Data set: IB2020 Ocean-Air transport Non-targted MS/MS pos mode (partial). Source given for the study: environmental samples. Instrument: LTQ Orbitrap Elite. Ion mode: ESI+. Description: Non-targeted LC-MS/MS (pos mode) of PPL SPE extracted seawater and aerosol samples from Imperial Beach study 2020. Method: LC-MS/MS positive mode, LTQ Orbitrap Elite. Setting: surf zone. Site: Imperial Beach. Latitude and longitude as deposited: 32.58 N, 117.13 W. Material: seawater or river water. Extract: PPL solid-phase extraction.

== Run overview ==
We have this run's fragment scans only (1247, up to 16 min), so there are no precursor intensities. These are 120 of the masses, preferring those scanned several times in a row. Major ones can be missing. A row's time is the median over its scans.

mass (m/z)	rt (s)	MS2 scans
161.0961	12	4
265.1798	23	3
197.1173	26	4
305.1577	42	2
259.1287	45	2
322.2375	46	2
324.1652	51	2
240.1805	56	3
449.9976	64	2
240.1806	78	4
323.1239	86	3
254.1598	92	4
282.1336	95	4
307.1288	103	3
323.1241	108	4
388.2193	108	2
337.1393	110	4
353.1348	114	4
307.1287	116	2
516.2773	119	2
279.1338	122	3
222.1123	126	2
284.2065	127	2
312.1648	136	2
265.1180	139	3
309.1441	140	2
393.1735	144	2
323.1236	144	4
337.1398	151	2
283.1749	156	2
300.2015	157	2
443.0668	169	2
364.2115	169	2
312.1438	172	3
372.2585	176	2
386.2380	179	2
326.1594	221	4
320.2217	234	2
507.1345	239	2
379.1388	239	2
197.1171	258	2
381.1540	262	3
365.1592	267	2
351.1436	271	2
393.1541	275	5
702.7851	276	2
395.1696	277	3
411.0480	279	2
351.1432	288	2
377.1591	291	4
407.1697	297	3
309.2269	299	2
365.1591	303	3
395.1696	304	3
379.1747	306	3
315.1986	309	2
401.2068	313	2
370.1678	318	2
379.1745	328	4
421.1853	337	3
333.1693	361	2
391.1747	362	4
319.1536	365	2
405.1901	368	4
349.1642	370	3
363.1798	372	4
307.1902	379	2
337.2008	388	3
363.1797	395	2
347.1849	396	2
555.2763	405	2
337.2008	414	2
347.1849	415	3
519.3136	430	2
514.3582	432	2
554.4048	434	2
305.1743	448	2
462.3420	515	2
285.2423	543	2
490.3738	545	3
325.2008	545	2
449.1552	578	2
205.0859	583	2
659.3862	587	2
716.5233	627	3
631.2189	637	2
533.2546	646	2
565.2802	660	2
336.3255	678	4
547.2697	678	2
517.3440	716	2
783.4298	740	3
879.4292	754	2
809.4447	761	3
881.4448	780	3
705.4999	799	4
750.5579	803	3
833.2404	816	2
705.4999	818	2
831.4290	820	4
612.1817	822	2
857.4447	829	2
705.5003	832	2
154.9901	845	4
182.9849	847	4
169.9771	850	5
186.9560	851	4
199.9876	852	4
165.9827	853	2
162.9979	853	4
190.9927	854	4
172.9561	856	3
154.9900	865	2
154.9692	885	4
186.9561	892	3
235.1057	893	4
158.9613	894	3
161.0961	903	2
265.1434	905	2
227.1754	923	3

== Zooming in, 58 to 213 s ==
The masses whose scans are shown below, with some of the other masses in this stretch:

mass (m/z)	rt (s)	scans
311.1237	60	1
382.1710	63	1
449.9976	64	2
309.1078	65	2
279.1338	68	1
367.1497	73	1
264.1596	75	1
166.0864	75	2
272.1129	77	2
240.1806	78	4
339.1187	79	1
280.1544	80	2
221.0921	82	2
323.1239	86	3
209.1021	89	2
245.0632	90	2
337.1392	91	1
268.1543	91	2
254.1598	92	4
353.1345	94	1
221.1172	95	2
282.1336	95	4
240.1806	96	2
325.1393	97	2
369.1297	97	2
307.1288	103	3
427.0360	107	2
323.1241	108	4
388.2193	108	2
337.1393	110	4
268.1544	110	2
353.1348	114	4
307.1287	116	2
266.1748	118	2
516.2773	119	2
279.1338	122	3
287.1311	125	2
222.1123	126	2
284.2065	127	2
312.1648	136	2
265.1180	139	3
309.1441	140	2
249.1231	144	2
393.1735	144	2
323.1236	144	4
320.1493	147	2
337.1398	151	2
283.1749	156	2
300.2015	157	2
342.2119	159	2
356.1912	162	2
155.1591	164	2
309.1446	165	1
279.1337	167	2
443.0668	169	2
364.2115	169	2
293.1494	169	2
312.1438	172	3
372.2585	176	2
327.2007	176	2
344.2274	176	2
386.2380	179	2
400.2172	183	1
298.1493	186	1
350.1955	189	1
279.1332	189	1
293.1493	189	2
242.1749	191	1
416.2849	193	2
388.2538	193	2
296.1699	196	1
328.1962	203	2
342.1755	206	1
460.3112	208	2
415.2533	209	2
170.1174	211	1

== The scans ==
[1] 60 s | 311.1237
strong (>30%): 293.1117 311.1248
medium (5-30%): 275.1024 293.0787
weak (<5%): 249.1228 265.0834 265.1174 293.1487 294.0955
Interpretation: Losses from the precursor: H2O to 293.1117, 2 H2O to 275.1024, CH2O2 to 265.1174. Tentative formulas, best first: C14H19N2O6+ 0.91. Top candidate: [M+H]+ of C14H18N2O6. Assuming C14H19N2O6+: fragments: 294.0955 C14H16NO6+, 293.1117 C14H17N2O5+, 275.1024 C14H15N2O4+, 265.1174 C13H17N2O4+, 249.1228 C13H17N2O3+. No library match.

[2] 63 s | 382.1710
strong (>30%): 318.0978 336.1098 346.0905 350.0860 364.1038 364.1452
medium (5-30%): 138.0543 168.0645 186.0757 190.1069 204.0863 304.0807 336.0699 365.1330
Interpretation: Best ion formula, uncertain: C15H28NO10+.

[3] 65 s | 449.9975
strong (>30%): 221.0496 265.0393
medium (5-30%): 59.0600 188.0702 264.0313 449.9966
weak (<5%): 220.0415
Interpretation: Small ions: 59.0600 C2H7N2+. Tentative formulas, best first: C18H13ClN3O5S2+ 0.08. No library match.

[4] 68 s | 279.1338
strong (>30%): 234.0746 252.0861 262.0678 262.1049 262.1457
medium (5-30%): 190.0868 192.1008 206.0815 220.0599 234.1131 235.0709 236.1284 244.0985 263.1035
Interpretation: Losses from the precursor: HNCO to 236.1284, C2H7N to 234.0746, C3H9N to 220.0599. No formula scored well. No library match.

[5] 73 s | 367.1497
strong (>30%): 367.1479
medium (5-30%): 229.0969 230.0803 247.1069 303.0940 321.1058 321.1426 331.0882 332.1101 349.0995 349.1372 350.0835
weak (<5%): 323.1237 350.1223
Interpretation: The ion is C17H23N2O7+.

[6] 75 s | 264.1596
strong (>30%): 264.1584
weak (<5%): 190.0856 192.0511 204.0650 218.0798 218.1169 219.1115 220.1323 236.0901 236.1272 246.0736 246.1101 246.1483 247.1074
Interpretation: The ion is C15H22NO3+. A better scan would help confirm this.

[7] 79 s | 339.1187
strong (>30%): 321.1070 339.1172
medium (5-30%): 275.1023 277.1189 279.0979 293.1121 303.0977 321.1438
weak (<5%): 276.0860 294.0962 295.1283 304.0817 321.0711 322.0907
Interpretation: Ion C15H19N2O7+, likely [M+H]+ of C15H18N2O7; structure open. (p = 0.85).
Assigned peaks:
  275.1023 C14H15N2O4+ (loss of CH2O2 + H2O)
  276.0860 C14H14NO5+ (loss of CH5NO2)
  293.1121 C14H17N2O5+ (loss of CH2O2)
  294.0962 C14H16NO6+ (loss of CH3NO)
  295.1283 C14H19N2O5+ (loss of CO2)
  321.1070 C15H17N2O6+ (loss of H2O)
  322.0907 C15H16NO7+ (loss of NH3)
  339.1172 C15H19N2O7+ precursor

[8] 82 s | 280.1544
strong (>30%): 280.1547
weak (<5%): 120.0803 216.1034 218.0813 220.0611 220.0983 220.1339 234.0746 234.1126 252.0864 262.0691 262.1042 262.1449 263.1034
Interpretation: Best ion formula, uncertain: C15H22NO4+. A better scan would help confirm this.

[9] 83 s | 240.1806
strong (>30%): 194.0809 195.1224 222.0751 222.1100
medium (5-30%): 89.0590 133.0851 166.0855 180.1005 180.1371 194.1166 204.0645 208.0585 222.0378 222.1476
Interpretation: Best ion formula, uncertain: C10H26NO5+.

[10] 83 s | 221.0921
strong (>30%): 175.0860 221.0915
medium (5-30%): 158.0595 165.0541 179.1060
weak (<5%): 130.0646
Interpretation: [M+H]+ of C11H12N2O3; best candidate, uncertain: Oxindolylalanine, NC(CC1C(=O)Nc2ccccc21)C(=O)O. (p = 0.63).
Assigned peaks:
  130.0646 C9H8N+ (loss of C2H5NO3)
  158.0595 C10H8NO+ (loss of CH5NO2)
  165.0541 C9H9O3+ (loss of C2H4N2)
  175.0860 C10H11N2O+ (loss of CH2O2)
  221.0915 C11H13N2O3+ precursor
Candidates for C11H12N2O3 [M+H]+, with the chance of each:
  63% Oxindolylalanine, NC(CC1C(=O)Nc2ccccc21)C(=O)O
  4% O=C(O)C1CC2c3ccccc3NOC2N1
  4% 2-(3-amino-2-oxo-3,4-dihydro-1H-quinolin-4-yl)acetic acid, NC1C(=O)Nc2ccccc2C1CC(=O)O
  3% O=C(O)C1CC2(O)c3ccccc3NC2N1
  26% other

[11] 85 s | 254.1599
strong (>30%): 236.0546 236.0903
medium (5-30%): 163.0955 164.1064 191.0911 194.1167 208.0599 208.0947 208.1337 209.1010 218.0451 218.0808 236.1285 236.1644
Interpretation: The ion is C10H24NO6+. A better scan would help confirm this.

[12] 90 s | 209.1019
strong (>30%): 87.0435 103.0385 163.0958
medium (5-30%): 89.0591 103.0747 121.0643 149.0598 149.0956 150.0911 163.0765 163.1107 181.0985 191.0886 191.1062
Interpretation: Losses from the precursor: CH2O2 to 163.0958. Tentative formulas, best first: C8H17O6+ 0.92. Top candidate: [M+H]+ of C8H16O6. Assuming C8H17O6+: fragment formulas: 163.0958 C7H15O4+, 103.0747 C5H11O2+, 103.0385 C4H7O3+, 89.0591 C4H9O2+, 87.0435 C4H7O2+. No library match.

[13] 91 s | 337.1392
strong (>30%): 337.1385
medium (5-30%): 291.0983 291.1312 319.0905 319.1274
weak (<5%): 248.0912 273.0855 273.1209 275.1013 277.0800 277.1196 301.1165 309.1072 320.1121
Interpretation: Best ion formula, uncertain: C16H21N2O6+. (p = 0.85).
Assigned peaks:
  248.0912 C13H14NO4+ (loss of C3H7NO2)
  273.0855 C14H13N2O4+
  275.1013 C14H15N2O4+ (loss of C2H6O2)
  277.0800 C13H13N2O5+ (loss of C3H8O)
  301.1165 C16H17N2O4+ (loss of 2 H2O)
  309.1072 C14H17N2O6+ (loss of C2H4)
  319.1274 C16H19N2O5+ (loss of H2O)
  320.1121 C16H18NO6+ (loss of NH3)
  337.1385 C16H21N2O6+ precursor

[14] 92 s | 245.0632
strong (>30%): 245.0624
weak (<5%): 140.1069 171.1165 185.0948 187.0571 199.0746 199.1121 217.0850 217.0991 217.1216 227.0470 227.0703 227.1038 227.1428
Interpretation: Best ion formula, uncertain: C8H14NaO7+.

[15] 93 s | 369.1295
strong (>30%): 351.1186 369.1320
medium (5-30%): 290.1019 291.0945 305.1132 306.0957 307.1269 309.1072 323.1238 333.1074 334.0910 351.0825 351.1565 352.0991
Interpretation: Losses from the precursor: H2O to 351.1186, 2 H2O to 333.1074, CH2O2 to 323.1238, CH2O2 + H2O to 305.1132. Tentative formulas, best first: C17H25N2O3S2+ 0.34. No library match.

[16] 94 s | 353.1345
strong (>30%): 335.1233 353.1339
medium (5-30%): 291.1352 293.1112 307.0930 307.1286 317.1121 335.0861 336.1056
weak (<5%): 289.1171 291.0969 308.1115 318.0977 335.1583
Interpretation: Best ion formula, uncertain: C16H21N2O7+. A better scan would help confirm this. (p = 0.87).
Assigned peaks:
  289.1171 C15H17N2O4+ (loss of CH2O2 + H2O)
  291.0969 C14H15N2O5+ (loss of C2H6O2)
  293.1112 C14H17N2O5+ (loss of C2H4O2)
  308.1115 C15H18NO6+ (loss of CH3NO)
  317.1121 C16H17N2O5+ (loss of 2 H2O)
  335.1233 C16H19N2O6+ (loss of H2O)
  336.1056 C16H18NO7+ (loss of NH3)
  353.1339 C16H21N2O7+ precursor

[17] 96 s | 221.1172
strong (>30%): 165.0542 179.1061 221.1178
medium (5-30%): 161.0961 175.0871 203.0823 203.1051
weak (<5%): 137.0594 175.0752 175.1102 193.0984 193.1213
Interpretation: Losses from the precursor: H2O to 203.1051, C2H2O to 179.1061, C4H8 to 165.0542. Tentative formulas, best first: C13H17O3+ 0.95. Assuming C13H17O3+: fragment formulas: 203.1051 C13H15O2+, 193.1213 C12H17O2+, 179.1061 C11H15O2+, 175.1102 C12H15O+, 175.0752 C11H11O2+, 165.0542 C9H9O3+, 161.0961 C11H13O+, 137.0594 C8H9O2+. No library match.

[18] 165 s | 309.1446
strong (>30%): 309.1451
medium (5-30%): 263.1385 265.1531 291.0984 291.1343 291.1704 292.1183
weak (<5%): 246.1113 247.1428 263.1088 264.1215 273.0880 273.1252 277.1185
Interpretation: Losses from the precursor: NH3 to 292.1183, H2O to 291.1343, CO2 to 265.1531, CH2O2 to 263.1385. No formula scored well. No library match.

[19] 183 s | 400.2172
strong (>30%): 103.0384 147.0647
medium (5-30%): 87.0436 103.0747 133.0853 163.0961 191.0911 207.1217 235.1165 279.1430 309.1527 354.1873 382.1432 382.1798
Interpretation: Ion C16H34NO10+, likely [M+NH4]+ of C16H30O10; structure open. (p = 0.89). Class: Carboxylic acids and derivatives.
Assigned peaks:
  87.0436 C4H7O2+
  103.0384 C4H7O3+
  103.0747 C5H11O2+
  133.0853 C6H13O3+
  147.0647 C6H11O4+
  163.0961 C7H15O4+
  191.0911 C8H15O5+
  207.1217 C9H19O5+
  235.1165 C10H19O6+
  279.1430 C12H23O7+
  309.1527 C13H25O8+ (loss of C3H9NO2)
Candidates for C16H30O10 [M+NH4]+, with the chance of each:
  14% COC(=O)CCOCCOCCOCCOCCOCCOCC(=O)O
  11% CCOC(=O)COCCOCCOCCOCCOCCOCC(=O)O (in silico)
  75% other

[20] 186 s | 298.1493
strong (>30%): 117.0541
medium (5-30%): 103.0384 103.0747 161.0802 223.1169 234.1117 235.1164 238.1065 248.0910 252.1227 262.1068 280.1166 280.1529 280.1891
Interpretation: [M+NH4]+ of C11H20O8; best candidate, uncertain: COC(=O)COCCOCCOCCOCC(=O)O. (p = 0.54). Class: Carboxylic acids and derivatives.
Assigned peaks:
  103.0384 C4H7O3+
  103.0747 C5H11O2+
  117.0541 C5H9O3+
  161.0802 C7H13O4+
  223.1169 C9H19O6+ (loss of C2H5NO2)
  235.1164 C10H19O6+ (loss of CH5NO2)
Candidates for C11H20O8 [M+NH4]+, with the chance of each:
  54% COC(=O)COCCOCCOCCOCC(=O)O
  46% other

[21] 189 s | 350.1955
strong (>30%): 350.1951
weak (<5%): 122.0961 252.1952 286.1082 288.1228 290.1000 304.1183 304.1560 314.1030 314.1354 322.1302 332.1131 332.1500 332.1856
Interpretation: Small ions: 122.0961 C8H12N+. No formula scored well. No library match.

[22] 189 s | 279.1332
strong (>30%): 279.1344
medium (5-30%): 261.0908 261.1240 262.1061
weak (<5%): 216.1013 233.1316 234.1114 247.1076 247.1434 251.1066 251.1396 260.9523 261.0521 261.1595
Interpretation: Best ion formula, uncertain: C14H19N2O4+. A better scan would help confirm this.

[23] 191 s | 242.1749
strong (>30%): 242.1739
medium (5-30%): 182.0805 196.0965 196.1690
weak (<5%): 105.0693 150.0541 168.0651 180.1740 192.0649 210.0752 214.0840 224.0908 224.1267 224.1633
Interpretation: Ion C13H24NO3+, likely [M+H]+ of C13H23NO3; structure open. (p = 0.84). Class: Carboxylic acids and derivatives. A better scan would help confirm this.
Assigned peaks:
  105.0693 C8H9+
  180.1740 C12H22N+ (loss of CH2O3)
  196.1690 C12H22NO+ (loss of CH2O2)
  224.1633 C13H22NO2+ (loss of H2O)
  242.1739 C13H24NO3+ precursor

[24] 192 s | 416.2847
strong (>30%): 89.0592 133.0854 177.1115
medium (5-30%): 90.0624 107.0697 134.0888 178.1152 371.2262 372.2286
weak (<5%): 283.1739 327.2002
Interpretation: Ion C18H42NO9+, likely [M+NH4]+ of C18H38O9; structure open. (p = 0.83).
Assigned peaks:
  89.0592 C4H9O2+
  107.0697 C4H11O3+
  133.0854 C6H13O3+
  177.1115 C8H17O4+
  283.1739 C12H27O7+
  327.2002 C14H31O8+ (loss of C4H11NO)
  371.2262 C16H35O9+ (loss of C2H7N)
Candidates for C18H38O9 [M+NH4]+, with the chance of each:
  41% 3,6,9,12,15,18,21,24-octaoxahexacosan-1-ol, CCOCCOCCOCCOCCOCCOCCOCCOCCO
  59% other

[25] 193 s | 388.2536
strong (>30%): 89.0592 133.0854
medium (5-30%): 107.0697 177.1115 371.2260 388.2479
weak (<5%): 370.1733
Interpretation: Likely Octaethylene glycol, OCCOCCOCCOCCOCCOCCOCCOCCO (C16H34O9, [M+NH4]+). (p = 0.89). Class: Organooxygen compounds.
Assigned peaks:
  89.0592 C4H9O2+
  107.0697 C4H11O3+
  133.0854 C6H13O3+
  177.1115 C8H17O4+
  371.2260 C16H35O9+ (loss of NH3)
  388.2479 C16H38NO9+ precursor
Candidates for C16H34O9 [M+NH4]+, with the chance of each:
  89% Octaethylene glycol, OCCOCCOCCOCCOCCOCCOCCOCCO
  11% other

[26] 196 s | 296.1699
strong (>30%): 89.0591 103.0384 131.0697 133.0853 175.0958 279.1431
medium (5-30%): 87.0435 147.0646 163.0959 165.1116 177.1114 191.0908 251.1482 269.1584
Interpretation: [M+NH4]+ of C12H22O7; best candidate, uncertain: 1,4,7,10,13,16-hexaoxacyclooctadecan-2-one, O=C1COCCOCCOCCOCCOCCO1. (p = 0.65).
Assigned peaks:
  87.0435 C4H7O2+
  89.0591 C4H9O2+
  103.0384 C4H7O3+
  131.0697 C6H11O3+
  133.0853 C6H13O3+
  147.0646 C6H11O4+
  163.0959 C7H15O4+
  165.1116 C7H17O4+
  175.0958 C8H15O4+
  177.1114 C8H17O4+
  191.0908 C8H15O5+
  251.1482 C11H23O6+ (loss of CH3NO)
  269.1584 C11H25O7+ (loss of HCN)
  279.1431 C12H23O7+ (loss of NH3)
Candidates for C12H22O7 [M+NH4]+, with the chance of each:
  65% 1,4,7,10,13,16-hexaoxacyclooctadecan-2-one, O=C1COCCOCCOCCOCCOCCO1
  35% other

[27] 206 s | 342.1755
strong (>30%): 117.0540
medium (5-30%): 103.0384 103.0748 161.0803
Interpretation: [M+NH4]+ of C13H24O9; best candidate, uncertain: COC(=O)COCCOCCOCCOCCOCC(=O)O. (p = 0.59).
Assigned peaks:
  103.0384 C4H7O3+
  103.0748 C5H11O2+
  117.0540 C5H9O3+
  161.0803 C7H13O4+
Candidates for C13H24O9 [M+NH4]+, with the chance of each:
  59% COC(=O)COCCOCCOCCOCCOCC(=O)O
  41% other

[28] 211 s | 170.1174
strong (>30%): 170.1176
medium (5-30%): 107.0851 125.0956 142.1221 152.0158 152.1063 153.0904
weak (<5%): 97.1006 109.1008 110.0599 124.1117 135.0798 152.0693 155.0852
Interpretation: Ion C9H16NO2+, likely [M+H]+ of C9H15NO2; structure open. A better scan would help confirm this. (p = 0.71).
Assigned peaks:
  97.1006 C7H13+ (loss of C2H3NO2)
  107.0851 C8H11+ (loss of CH5NO2)
  109.1008 C8H13+ (loss of CH3NO2)
  110.0599 C6H8NO+ (loss of C3H8O)
  124.1117 C8H14N+ (loss of CH2O2)
  125.0956 C8H13O+ (loss of CH3NO)
  135.0798 C9H11O+ (loss of H2O + NH3)
  142.1221 C8H16NO+ (loss of CO)
  152.1063 C9H14NO+ (loss of H2O)
  153.0904 C9H13O2+ (loss of NH3)
  170.1176 C9H16NO2+ precursor

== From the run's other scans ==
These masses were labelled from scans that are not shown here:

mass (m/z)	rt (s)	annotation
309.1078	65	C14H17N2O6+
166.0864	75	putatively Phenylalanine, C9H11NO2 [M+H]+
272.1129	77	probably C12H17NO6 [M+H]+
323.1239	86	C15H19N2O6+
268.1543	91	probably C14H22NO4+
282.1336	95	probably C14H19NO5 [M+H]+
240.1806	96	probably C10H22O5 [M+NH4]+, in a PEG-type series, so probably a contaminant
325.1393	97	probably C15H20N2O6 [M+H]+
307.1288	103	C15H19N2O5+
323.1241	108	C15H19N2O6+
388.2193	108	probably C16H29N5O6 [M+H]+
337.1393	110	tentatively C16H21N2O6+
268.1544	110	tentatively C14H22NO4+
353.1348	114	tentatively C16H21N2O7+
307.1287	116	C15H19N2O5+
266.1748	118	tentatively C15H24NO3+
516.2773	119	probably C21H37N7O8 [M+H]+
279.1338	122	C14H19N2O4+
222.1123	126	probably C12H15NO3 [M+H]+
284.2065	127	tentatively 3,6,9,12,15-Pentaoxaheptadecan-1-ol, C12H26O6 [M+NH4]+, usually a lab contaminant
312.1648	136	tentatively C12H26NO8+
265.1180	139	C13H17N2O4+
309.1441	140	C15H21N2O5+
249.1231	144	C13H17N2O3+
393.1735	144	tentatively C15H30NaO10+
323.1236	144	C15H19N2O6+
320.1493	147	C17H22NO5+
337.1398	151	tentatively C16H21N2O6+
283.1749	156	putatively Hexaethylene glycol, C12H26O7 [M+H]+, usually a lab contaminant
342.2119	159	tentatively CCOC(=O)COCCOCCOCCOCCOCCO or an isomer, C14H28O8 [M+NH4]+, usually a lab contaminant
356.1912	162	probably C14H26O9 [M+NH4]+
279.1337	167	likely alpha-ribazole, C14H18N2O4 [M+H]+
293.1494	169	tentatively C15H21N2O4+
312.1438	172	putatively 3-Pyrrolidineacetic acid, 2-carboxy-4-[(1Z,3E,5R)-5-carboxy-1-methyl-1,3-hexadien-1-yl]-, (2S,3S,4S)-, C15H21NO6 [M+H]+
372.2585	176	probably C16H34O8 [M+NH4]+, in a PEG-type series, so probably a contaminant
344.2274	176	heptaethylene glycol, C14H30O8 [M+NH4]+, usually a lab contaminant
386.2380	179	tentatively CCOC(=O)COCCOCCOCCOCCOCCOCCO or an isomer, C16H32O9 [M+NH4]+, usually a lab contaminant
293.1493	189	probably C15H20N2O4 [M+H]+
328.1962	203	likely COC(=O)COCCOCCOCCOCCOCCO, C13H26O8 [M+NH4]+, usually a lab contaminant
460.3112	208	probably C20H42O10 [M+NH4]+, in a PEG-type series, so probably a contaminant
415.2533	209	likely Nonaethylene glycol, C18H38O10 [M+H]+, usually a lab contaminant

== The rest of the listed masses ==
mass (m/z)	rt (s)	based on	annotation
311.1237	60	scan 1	unknown
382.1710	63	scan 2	tentatively C15H28NO10+
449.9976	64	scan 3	unknown
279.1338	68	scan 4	unknown
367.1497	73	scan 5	probably C17H23N2O7+
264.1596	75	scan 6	probably C15H22NO3+
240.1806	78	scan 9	tentatively C10H26NO5+, in a PEG-type series, so probably a contaminant
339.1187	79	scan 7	probably C15H18N2O7 [M+H]+
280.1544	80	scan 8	tentatively C15H22NO4+
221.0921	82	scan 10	tentatively Oxindolylalanine, C11H12N2O3 [M+H]+
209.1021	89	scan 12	unknown
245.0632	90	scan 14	tentatively C8H14NaO7+
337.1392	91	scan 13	tentatively C16H21N2O6+
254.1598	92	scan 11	probably C10H24NO6+
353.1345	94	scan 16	tentatively C16H21N2O7+
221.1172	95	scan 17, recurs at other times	unknown (perhaps background, or a peak's tail)
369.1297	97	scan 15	unknown
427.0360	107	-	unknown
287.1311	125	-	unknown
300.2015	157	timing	probably [M+NH4]+ of the molecule that gives 283.1749 (putatively Hexaethylene glycol), usually a lab contaminant
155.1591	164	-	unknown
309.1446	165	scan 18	unknown
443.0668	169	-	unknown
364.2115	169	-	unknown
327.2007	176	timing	probably [M+H]+ of the molecule that gives 344.2274 (heptaethylene glycol), usually a lab contaminant
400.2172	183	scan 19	probably C16H30O10 [M+NH4]+
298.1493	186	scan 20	tentatively COC(=O)COCCOCCOCCOCC(=O)O, C11H20O8 [M+NH4]+, usually a lab contaminant
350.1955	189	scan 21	unknown
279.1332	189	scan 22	tentatively C14H19N2O4+
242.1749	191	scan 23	probably C13H23NO3 [M+H]+
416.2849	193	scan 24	probably C18H38O9 [M+NH4]+, in a PEG-type series, so probably a contaminant
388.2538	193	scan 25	likely Octaethylene glycol, C16H34O9 [M+NH4]+, usually a lab contaminant
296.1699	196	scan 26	tentatively 1,4,7,10,13,16-hexaoxacyclooctadecan-2-one, C12H22O7 [M+NH4]+, usually a lab contaminant
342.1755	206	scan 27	tentatively COC(=O)COCCOCCOCCOCCOCC(=O)O, C13H24O9 [M+NH4]+, usually a lab contaminant
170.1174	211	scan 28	probably C9H15NO2 [M+H]+

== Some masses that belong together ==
- At 156 s, 2 masses probably come from one molecule, putatively Hexaethylene glycol (C12H26O7), usually a lab contaminant: 283.1749 [M+H]+ and 300.2015 [M+NH4]+.
- At 176 s, 2 masses probably come from one molecule, heptaethylene glycol (C14H30O8), usually a lab contaminant: 344.2274 [M+NH4]+ and 327.2007 [M+H]+.